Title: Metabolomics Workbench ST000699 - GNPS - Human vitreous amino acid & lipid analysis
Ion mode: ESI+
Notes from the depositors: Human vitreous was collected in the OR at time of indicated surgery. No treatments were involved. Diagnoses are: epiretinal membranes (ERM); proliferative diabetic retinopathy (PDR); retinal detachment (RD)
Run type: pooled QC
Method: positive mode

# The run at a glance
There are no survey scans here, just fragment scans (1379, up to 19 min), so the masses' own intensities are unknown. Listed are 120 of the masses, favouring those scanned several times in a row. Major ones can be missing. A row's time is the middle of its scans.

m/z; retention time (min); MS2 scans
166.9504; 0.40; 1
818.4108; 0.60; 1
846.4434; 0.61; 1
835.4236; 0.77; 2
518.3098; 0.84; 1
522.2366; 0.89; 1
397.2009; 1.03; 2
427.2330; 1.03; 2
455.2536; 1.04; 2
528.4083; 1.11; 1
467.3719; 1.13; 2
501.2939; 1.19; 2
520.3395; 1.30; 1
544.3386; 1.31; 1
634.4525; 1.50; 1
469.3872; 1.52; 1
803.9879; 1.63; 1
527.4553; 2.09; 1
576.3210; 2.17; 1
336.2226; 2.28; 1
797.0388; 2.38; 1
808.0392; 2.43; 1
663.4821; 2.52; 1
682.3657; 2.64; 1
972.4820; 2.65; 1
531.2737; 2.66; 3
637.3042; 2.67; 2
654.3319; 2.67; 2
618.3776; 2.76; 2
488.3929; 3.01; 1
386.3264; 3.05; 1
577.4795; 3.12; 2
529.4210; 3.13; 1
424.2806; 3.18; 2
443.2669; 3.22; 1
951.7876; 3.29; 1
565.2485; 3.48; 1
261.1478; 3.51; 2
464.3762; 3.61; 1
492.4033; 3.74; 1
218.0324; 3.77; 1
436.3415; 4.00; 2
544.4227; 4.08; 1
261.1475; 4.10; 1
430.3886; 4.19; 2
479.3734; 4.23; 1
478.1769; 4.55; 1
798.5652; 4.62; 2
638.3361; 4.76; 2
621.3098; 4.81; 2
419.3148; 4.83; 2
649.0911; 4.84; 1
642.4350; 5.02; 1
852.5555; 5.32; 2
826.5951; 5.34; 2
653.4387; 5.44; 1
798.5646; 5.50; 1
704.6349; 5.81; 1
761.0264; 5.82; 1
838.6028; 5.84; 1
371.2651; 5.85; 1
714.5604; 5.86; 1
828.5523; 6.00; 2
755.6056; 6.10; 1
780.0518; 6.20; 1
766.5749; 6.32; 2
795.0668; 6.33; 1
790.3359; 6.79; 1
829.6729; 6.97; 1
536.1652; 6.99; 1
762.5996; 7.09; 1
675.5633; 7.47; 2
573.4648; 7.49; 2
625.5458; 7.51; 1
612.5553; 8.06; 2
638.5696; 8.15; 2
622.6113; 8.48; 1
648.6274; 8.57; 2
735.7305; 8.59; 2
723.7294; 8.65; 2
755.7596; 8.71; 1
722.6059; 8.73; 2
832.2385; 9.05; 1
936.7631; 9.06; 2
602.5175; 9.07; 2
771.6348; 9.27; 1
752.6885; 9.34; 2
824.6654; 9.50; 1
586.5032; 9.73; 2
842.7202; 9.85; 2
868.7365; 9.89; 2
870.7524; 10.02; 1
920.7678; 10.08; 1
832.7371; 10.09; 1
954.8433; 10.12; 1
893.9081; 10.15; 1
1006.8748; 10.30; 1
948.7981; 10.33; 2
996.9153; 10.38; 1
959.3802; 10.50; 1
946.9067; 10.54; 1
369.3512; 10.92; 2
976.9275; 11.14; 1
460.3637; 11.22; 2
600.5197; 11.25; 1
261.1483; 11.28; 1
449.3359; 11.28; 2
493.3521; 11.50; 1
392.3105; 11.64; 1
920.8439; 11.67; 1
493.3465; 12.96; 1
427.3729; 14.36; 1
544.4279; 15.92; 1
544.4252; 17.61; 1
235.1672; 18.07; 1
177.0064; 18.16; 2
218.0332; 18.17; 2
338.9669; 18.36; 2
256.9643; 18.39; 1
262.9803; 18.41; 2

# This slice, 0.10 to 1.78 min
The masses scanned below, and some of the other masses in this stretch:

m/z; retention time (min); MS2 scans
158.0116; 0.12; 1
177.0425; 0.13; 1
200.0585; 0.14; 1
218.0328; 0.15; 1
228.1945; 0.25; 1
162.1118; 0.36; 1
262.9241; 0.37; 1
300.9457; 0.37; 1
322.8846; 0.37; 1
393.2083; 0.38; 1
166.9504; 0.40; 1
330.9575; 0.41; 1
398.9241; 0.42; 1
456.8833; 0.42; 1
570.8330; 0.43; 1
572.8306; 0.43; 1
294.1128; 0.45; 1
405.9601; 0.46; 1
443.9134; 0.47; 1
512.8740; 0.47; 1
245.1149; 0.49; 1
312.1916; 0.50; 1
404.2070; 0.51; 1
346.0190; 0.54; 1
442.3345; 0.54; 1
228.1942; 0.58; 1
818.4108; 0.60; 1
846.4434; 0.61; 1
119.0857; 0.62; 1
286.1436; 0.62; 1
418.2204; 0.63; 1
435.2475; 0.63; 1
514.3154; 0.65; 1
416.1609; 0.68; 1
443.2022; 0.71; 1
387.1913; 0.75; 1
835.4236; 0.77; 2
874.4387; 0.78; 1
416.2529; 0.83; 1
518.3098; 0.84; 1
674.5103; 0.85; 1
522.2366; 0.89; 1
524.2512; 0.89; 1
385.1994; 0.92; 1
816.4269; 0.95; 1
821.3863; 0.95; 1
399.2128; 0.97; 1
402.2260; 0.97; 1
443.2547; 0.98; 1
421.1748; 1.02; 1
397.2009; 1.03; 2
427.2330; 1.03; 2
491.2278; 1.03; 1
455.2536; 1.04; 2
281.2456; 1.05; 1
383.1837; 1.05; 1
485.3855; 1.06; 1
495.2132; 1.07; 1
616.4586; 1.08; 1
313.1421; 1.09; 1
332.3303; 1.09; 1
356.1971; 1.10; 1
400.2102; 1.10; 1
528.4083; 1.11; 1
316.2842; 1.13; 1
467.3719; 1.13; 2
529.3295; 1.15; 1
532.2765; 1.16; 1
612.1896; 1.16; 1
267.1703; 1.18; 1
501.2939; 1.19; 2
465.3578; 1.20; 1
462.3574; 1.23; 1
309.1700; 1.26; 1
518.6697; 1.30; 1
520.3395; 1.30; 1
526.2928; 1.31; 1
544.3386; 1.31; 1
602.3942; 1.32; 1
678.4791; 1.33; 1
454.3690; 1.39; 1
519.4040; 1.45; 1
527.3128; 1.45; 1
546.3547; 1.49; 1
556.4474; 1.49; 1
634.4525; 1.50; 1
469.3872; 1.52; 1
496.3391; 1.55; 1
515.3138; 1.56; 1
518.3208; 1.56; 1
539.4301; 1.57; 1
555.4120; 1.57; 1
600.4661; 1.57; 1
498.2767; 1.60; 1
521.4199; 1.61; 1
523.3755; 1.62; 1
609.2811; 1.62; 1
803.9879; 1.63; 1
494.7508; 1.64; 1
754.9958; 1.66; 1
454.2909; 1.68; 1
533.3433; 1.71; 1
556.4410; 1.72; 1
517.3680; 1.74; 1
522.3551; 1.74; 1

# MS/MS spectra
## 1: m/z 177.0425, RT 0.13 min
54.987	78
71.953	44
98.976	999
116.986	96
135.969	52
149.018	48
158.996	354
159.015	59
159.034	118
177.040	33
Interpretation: Likely metal adduct ion. (p = 0.84)

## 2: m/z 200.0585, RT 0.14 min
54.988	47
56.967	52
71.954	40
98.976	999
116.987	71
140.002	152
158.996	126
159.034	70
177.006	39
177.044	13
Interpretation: Reads as calcium adduct ion (CaC7H14NO3+). (p = 0.58)

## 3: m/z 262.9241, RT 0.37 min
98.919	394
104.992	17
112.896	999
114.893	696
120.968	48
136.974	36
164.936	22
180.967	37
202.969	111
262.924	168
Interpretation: Likely inorganic or metal-containing ion. (p = 0.80)

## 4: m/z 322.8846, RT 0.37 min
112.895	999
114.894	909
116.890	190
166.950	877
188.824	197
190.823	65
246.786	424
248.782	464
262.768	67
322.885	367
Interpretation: Likely inorganic or metal-containing ion. (p = 0.80)

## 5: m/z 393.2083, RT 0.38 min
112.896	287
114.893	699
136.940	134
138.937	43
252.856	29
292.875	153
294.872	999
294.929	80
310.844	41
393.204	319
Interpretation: Tentative composition C16H34NaO9+. Another ion of the same compound would help confirm this. Much of the strong signal is not assigned to this ion.

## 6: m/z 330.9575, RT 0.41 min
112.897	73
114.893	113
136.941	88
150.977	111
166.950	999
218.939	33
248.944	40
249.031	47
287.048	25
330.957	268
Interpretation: Likely inorganic or metal-containing ion. (p = 0.80)

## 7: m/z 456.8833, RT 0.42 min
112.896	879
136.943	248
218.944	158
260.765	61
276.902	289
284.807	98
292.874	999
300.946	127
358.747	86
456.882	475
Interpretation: Likely inorganic or metal-containing ion. (p = 0.80)

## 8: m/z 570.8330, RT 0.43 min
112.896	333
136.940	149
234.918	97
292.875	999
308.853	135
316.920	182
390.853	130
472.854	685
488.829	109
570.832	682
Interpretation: Likely inorganic or metal-containing ion. (p = 0.80)

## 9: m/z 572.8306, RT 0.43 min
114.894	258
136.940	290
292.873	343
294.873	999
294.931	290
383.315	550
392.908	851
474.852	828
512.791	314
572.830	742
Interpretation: Likely inorganic or metal-containing ion. (p = 0.80)

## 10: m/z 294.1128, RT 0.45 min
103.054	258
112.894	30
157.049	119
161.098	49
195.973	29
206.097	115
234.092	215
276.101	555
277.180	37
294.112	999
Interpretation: [M+H]+ of C18H15NO3: oxaprozin, O=C(O)CCc1nc(-c2ccccc2)c(-c2ccccc2)o1. (p = 1.00). Likely class: Azoles.
Peaks: m/z 103.054 C8H7+ | m/z 206.097 C15H12N+ (loss of C3H4O3) | m/z 234.092 C16H12NO+ (piece *Cc1nc(-c2ccccc2)c(-c2ccccc2)o1) | m/z 276.101 C18H14NO2+ (loss of H2O) | m/z 294.112 C18H16NO3+ precursor
Chance of each structure for C18H15NO3 [M+H]+: oxaprozin, O=C(O)CCc1nc(-c2ccccc2)c(-c2ccccc2)o1 (1.00) | other (0.00)

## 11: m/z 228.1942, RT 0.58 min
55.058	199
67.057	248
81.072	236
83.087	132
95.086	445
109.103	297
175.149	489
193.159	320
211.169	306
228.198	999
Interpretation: Formula only (level 4): ion C13H26NO2+; adduct uncertain.
Peaks: m/z 95.086 C7H11+ | m/z 175.149 C13H19+ (loss of 2 H2O + NH3) | m/z 193.159 C13H21O+ (loss of H2O + NH3) | m/z 211.169 C13H23O2+ (loss of NH3) | m/z 228.198 C13H26NO2+ precursor

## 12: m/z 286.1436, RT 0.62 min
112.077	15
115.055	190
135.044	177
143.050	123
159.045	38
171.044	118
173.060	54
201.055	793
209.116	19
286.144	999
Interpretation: Putatively Piperine (C17H19NO3, [M+H]+): C(C=Cc1ccc2c(c1)OCO2)=CC(=O)N1CCCCC1. Belongs to Alkaloids and derivatives.
Peaks: m/z 115.055 C9H7+ | m/z 135.044 C8H7O2+ | m/z 143.050 C10H7O+ | m/z 159.045 C10H7O2+ | m/z 171.044 C11H7O2+ | m/z 173.060 C11H9O2+ (piece *C=CC=Cc1ccc2c(c1)OCO2) | m/z 201.055 C12H9O3+ (piece *C(=O)C=CC=Cc1ccc2c(c1)OCO2) | m/z 286.144 C17H20NO3+ precursor

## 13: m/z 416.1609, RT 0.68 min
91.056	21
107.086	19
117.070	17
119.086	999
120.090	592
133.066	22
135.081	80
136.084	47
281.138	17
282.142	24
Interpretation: Formula candidates: C21H23FN3O5+, score 0.16. Small ions: 119.086 C9H11+.

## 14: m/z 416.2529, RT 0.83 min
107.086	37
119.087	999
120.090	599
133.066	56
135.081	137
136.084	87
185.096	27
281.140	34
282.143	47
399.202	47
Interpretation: Tentative composition C23H34N3O4+. The call may need more than this one scan. (p = 0.61).
Peaks: m/z 119.087 C9H11+ | m/z 133.066 C9H9O+ | m/z 135.081 C9H11O+
Chance of each structure for C23H30N2O4 [M+NH4]+: CC(C)COC(=O)Nc1ccc(Cc2ccc(NC(=O)OCC(C)C)cc2)cc1 (0.05) | CC(C)(C)OC(=O)Nc1ccc(Cc2ccc(NC(=O)OC(C)(C)C)cc2)cc1 (0.05) | CCC(C)OC(=O)Nc1ccc(Cc2ccc(NC(=O)OC(C)CC)cc2)cc1 (0.03) | CCCCOC(=O)Nc1ccc(Cc2ccc(NC(=O)OCCCC)cc2)cc1 (0.03) | other (0.84)

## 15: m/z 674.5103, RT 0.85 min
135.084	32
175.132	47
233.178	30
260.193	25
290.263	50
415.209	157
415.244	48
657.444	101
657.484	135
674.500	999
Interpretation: Losses from the precursor: NH3 to 657.484.

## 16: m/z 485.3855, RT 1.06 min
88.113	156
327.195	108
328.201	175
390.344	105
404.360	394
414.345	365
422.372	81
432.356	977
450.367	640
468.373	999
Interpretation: Small ions: 88.113 C5H14N+.

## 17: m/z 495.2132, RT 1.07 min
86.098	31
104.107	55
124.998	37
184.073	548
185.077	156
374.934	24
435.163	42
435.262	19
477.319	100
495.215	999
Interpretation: Small ions: 104.107 C5H14NO+, 86.098 C5H12N+.

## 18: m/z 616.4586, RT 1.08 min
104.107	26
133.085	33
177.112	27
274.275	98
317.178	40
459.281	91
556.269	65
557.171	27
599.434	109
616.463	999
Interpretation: Composition C30H66NO11+; not identified further. (p = 0.99). Likely class: Organooxygen compounds.
Peaks: m/z 133.085 C6H13O3+ | m/z 177.112 C8H17O4+ | m/z 274.275 C16H36NO2+ | m/z 459.281 C20H43O11+ | m/z 599.434 C30H63O11+ (loss of NH3) | m/z 616.463 C30H66NO11+ precursor

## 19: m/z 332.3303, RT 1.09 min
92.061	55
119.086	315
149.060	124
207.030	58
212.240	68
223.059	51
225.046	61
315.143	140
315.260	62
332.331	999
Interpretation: Tentatively dodecyl-[(4-ethylphenyl)methyl]-dimethylazanium, CCCCCCCCCCCC[N+](C)(C)Cc1ccc(CC)cc1 or a related isomer (C23H42N, [M]+).

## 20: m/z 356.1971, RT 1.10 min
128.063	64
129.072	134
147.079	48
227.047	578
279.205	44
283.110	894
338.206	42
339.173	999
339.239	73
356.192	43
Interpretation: Formula candidates: C20H26N3O3+, score 0.80. Top candidate: [M+H]+ of C20H25N3O3. Under C20H26N3O3+: fragment formulas: 339.173 C20H23N2O3+, 283.110 C16H15N2O3+, 227.047 C12H7N2O3+. Losses from the precursor: NH3 to 339.173.

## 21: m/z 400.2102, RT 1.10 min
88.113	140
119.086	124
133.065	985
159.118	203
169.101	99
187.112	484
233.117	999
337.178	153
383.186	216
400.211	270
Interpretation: C23H30NO5+; most likely C23H26O5 as [M+NH4]+. No structure assigned. (p = 0.93).
Peaks: m/z 119.086 C9H11+ | m/z 133.065 C9H9O+ | m/z 159.118 C12H15+ | m/z 169.101 C13H13+ | m/z 187.112 C13H15O+ | m/z 233.117 C14H17O3+ | m/z 383.186 C23H27O5+ (loss of NH3) | m/z 400.211 C23H30NO5+ precursor

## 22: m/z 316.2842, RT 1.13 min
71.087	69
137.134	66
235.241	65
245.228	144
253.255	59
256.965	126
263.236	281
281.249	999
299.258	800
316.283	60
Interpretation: C18H38NO3+; most likely C18H34O3 as [M+NH4]+. No structure assigned. (p = 0.97). Likely class: Fatty Acyls.
Peaks: m/z 137.134 C10H17+ | m/z 245.228 C18H29+ | m/z 263.236 C18H31O+ (loss of 2 H2O + NH3) | m/z 281.249 C18H33O2+ (loss of H2O + NH3) | m/z 299.258 C18H35O3+ (loss of NH3) | m/z 316.283 C18H38NO3+ precursor
Chance of each structure for C18H34O3 [M+NH4]+: 10-Oxooctadecanoic acid, CCCCCCCCC(=O)CCCCCCCCC(=O)O (0.19) | FA 18:1+1O, CCCCCCCCC1OC1CCCCCCCC(=O)O (0.13) | 9-Oxooctadecanoic acid, CCCCCCCCCC(=O)CCCCCCCC(=O)O (0.10) | 8-oxo-octadecanoic acid, CCCCCCCCCCC(=O)CCCCCCC(=O)O (0.03) | 12-Oxooctadecanoic acid, CCCCCCC(=O)CCCCCCCCCCC(=O)O (0.03) | other (0.52)

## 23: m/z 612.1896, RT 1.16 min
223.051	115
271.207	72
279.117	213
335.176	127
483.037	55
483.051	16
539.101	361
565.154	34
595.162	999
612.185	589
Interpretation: Formula candidates: C22H34N3O17+, score 0.44.

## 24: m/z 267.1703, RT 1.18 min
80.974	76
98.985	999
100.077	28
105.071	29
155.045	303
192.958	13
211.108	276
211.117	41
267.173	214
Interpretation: Tentatively Tributyl phosphate, CCCCOP(=O)(OCCCC)OCCCC (C12H27O4P, [M+H]+). (p = 0.63). Likely class: Organic phosphoric acids and derivatives. A better scan would help confirm this.
Peaks: m/z 80.974 H2O3P+ | m/z 98.985 H4O4P+ | m/z 267.173 C12H28O4P+ precursor
Chance of each structure for C12H27O4P [M+H]+: Tributyl phosphate, CCCCOP(=O)(OCCCC)OCCCC (0.63) | Triisobutyl phosphate, CC(C)COP(=O)(OCC(C)C)OCC(C)C (0.04) | other (0.33)

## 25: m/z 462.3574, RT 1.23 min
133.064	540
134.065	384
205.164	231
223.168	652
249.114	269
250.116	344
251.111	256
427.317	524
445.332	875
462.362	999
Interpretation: Tentative composition C28H48NO4+.

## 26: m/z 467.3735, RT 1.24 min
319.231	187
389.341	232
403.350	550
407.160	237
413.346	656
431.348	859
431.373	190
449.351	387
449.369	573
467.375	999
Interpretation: Tentative composition C28H51O5+.

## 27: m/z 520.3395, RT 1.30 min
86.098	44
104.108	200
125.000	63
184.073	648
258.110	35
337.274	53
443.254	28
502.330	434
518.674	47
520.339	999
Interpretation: lysophosphatidylcholine; LPC 18:2; C26H50NO7P; [M+H]+.
Peaks: m/z 104.108 C5H14NO+ | m/z 125.000 C2H6O4P+ | m/z 184.073 C5H15NO4P+ | m/z 258.110 C8H21NO6P+ | m/z 337.274 C21H37O3+ | m/z 443.254 C23H40O6P+ | m/z 502.330 C26H49NO6P+ (loss of H2O) | m/z 520.339 C26H51NO7P+ precursor

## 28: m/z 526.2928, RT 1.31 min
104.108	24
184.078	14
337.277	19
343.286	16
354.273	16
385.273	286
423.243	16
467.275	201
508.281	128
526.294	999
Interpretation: Composition C27H45NO7P+; not identified further.

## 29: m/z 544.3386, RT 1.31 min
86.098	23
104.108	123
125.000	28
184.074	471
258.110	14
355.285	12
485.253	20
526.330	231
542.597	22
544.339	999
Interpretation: LPC 20:4, C28H50NO7P, [M+H]+; lysophosphatidylcholine by its class-specific fragments.
Peaks: m/z 104.108 C5H14NO+ | m/z 125.000 C2H6O4P+ | m/z 184.074 C5H15NO4P+ | m/z 526.330 C28H49NO6P+ (loss of H2O) | m/z 544.339 C28H51NO7P+ precursor

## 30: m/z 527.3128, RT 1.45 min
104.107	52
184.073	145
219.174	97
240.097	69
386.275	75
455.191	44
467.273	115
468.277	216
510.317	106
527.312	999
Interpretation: Small ions: 104.107 C5H14NO+.

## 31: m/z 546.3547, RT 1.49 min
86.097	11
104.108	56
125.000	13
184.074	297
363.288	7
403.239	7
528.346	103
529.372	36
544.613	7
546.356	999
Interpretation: Level 3: LPC 20:3 | C28H52NO7P | [M+H]+. The chain is known only by its carbons and double bonds.
Peaks: m/z 104.108 C5H14NO+ | m/z 125.000 C2H6O4P+ | m/z 184.074 C5H15NO4P+ | m/z 528.346 C28H51NO6P+ (loss of H2O) | m/z 546.356 C28H53NO7P+ precursor

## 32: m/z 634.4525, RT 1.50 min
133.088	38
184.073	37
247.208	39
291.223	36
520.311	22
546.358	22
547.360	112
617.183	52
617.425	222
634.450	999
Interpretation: Tentatively Nonoxynol-9, CCCCCCCCCc1ccc(OCCOCCOCCOCCOCCOCCOCCOCCOCCO)cc1 or a related isomer (C33H60O10, [M+NH4]+). (p = 0.58).
Peaks: m/z 247.208 C17H27O+ | m/z 520.311 C25H46NO10+ | m/z 617.425 C33H61O10+ (loss of NH3) | m/z 634.450 C33H64NO10+ precursor
Chance of each structure for C33H60O10 [M+NH4]+: Nonoxynol-9, CCCCCCCCCc1ccc(OCCOCCOCCOCCOCCOCCOCCOCCOCCO)cc1 (0.34) | other (0.66)

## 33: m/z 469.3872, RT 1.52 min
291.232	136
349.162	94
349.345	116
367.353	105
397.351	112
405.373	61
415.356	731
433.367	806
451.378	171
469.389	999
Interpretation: Composition C28H53O5+; not identified further. (p = 0.94).
Peaks: m/z 349.345 C24H45O+ | m/z 405.373 C27H49O2+ (loss of CH2O2 + H2O) | m/z 415.356 C28H47O2+ (loss of 3 H2O) | m/z 433.367 C28H49O3+ (loss of 2 H2O) | m/z 451.378 C28H51O4+ (loss of H2O) | m/z 469.389 C28H53O5+ precursor

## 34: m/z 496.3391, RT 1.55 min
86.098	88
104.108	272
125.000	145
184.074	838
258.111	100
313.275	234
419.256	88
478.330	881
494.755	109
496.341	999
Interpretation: LPC 16:0, C24H50NO7P, [M+H]+; lysophosphatidylcholine by its class-specific fragments.
Peaks: m/z 104.108 C5H14NO+ | m/z 125.000 C2H6O4P+ | m/z 184.074 C5H15NO4P+ | m/z 313.275 C19H37O3+ | m/z 419.256 C21H40O6P+ | m/z 478.330 C24H49NO6P+ (loss of H2O) | m/z 496.341 C24H51NO7P+ precursor

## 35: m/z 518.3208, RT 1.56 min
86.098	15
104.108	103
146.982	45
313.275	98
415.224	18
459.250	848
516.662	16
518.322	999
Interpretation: Appears at about the same time as scan 34, and the two masses fit one molecule, C24H50NO7P, as [M+H]+ there and [M+Na]+ here. [M+Na]+ of LPC 16:0, C24H50NO7P; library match, given at the level the spectrum supports. (lysophosphatidylcholine).
Peaks: m/z 104.108 C5H14NO+ | m/z 146.982 C2H5NaO4P+ | m/z 313.275 C19H37O3+ | m/z 459.250 C21H41NaO7P+ (loss of C3H9N) | m/z 518.322 C24H50NNaO7P+ precursor

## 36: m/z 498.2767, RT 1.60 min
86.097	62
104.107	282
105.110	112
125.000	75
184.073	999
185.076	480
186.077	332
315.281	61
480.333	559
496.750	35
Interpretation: Small ions: 104.107 C5H14NO+, 86.097 C5H12N+.

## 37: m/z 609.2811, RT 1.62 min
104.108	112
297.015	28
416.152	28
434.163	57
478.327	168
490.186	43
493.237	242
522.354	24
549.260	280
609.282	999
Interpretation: Losses from the precursor: C2H4O2 to 549.260. Small ions: 104.108 C5H14NO+.

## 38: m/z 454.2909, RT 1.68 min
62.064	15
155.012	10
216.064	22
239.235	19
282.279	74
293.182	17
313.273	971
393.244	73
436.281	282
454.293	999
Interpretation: lysophosphatidylethanolamine; LPE 16:0; C21H44NO7P; [M+H]+. The spectrum gives chain length, not branching or attachment site.
Peaks: m/z 282.279 C18H36NO+ | m/z 313.273 C19H37O3+ | m/z 393.244 C19H38O6P+ (loss of C2H7NO) | m/z 436.281 C21H43NO6P+ (loss of H2O) | m/z 454.293 C21H45NO7P+ precursor

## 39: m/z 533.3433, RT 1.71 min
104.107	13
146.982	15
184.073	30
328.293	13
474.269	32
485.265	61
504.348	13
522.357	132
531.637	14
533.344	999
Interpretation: Tentative composition C26H54KO8+. Another ion of the same compound would help confirm this.

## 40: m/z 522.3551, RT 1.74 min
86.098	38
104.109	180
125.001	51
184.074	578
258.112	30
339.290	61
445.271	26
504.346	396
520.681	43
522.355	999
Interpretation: Level 3: LPC 18:1 | C26H52NO7P | [M+H]+.
Peaks: m/z 125.001 C2H6O4P+ | m/z 184.074 C5H15NO4P+ | m/z 339.290 C21H39O3+ | m/z 445.271 C23H42O6P+ | m/z 504.346 C26H51NO6P+ (loss of H2O) | m/z 522.355 C26H53NO7P+ precursor

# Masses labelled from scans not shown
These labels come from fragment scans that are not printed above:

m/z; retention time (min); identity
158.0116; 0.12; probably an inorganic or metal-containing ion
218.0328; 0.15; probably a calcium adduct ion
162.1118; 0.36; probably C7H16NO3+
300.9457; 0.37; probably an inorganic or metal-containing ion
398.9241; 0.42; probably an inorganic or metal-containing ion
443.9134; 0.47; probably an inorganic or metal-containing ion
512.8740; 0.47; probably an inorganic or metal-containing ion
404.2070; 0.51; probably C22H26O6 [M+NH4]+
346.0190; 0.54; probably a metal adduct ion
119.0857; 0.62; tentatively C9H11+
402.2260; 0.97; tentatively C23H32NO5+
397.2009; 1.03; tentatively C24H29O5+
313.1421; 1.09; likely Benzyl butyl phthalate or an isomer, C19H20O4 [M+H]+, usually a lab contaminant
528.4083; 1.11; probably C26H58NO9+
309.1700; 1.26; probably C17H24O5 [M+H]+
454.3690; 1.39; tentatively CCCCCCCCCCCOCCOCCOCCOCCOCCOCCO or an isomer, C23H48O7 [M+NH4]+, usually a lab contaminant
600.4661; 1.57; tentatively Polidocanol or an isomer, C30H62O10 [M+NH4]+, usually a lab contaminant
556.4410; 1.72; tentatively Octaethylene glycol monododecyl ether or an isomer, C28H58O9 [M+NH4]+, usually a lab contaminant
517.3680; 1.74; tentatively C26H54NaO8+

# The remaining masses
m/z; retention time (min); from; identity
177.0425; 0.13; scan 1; probably a metal adduct ion
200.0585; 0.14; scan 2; probably a calcium adduct ion
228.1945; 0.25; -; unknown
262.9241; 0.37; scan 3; probably an inorganic or metal-containing ion
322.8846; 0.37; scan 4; probably an inorganic or metal-containing ion
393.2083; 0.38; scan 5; tentatively C16H34NaO9+ (the spectrum may be mixed)
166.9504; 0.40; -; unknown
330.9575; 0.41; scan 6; probably an inorganic or metal-containing ion
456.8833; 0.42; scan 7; probably an inorganic or metal-containing ion
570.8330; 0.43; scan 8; probably an inorganic or metal-containing ion
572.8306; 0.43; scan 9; probably an inorganic or metal-containing ion
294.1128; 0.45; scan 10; oxaprozin, C18H15NO3 [M+H]+
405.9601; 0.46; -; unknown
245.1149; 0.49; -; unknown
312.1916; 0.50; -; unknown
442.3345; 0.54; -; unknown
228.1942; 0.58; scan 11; C13H26NO2+
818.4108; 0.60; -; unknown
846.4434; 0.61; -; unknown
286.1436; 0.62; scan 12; putatively Piperine, C17H19NO3 [M+H]+
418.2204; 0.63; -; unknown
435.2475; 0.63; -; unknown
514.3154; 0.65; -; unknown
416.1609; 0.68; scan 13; unknown
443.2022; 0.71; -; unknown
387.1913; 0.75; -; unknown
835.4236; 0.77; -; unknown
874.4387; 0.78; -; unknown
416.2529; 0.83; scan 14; tentatively C23H34N3O4+
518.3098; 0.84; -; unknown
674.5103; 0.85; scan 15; unknown
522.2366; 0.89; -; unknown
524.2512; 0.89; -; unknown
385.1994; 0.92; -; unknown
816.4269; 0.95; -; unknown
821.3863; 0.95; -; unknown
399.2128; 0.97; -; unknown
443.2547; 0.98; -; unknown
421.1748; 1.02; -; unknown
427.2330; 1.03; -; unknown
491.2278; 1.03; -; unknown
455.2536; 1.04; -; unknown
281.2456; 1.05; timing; probably [M+H-H2O]+ of the molecule that gives 316.2842 (C18H34O3)
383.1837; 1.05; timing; probably [M+H]+ of the molecule that gives 400.2102 (C23H26O5)
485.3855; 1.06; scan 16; unknown
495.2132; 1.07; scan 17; unknown
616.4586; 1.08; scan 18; C30H66NO11+
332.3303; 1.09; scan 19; tentatively dodecyl-[(4-ethylphenyl)methyl]-dimethylazanium or an isomer, C23H42N [M]+, usually a lab contaminant
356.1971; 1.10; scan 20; unknown
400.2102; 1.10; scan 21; probably C23H26O5 [M+NH4]+
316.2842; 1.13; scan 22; probably C18H34O3 [M+NH4]+
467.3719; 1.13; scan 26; tentatively C28H51O5+
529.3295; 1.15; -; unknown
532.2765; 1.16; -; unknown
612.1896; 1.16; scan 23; unknown
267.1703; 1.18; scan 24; tentatively Tributyl phosphate, C12H27O4P [M+H]+, usually a lab contaminant
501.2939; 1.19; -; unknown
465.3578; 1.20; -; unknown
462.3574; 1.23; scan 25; tentatively C28H48NO4+
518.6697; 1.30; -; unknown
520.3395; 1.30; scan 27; LPC 18:2, C26H50NO7P [M+H]+
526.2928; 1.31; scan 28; probably C27H45NO7P+
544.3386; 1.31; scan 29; LPC 20:4, C28H50NO7P [M+H]+
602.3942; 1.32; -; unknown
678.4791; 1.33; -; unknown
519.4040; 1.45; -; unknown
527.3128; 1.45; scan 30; unknown
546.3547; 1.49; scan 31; LPC 20:3, C28H52NO7P [M+H]+
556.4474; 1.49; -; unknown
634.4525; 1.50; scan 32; tentatively Nonoxynol-9 or an isomer, C33H60O10 [M+NH4]+, usually a lab contaminant
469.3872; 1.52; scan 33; C28H53O5+
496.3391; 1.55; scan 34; LPC 16:0, C24H50NO7P [M+H]+
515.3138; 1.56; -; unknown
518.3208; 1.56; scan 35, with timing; probably [M+Na]+ of the molecule that gives 496.3391 (LPC 16:0)
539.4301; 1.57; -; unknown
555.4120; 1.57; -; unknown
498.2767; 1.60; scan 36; unknown
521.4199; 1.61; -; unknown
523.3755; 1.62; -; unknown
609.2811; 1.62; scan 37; unknown
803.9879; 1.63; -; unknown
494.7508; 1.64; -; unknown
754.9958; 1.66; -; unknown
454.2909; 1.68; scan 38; LPE 16:0, C21H44NO7P [M+H]+
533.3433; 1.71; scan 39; tentatively C26H54KO8+
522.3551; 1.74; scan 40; LPC 18:1, C26H52NO7P [M+H]+

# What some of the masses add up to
- At 1.10 min, 2 masses probably come from one molecule, C23H26O5: 400.2102 [M+NH4]+ and 383.1837 [M+H]+.
- At 1.13 min, 2 masses probably come from one molecule, C18H34O3: 316.2842 [M+NH4]+ and 281.2456 [M+H-H2O]+.
- At 1.55 min, 2 masses probably come from one molecule, LPC 16:0 (C24H50NO7P): 496.3391 [M+H]+ and 518.3208 [M+Na]+.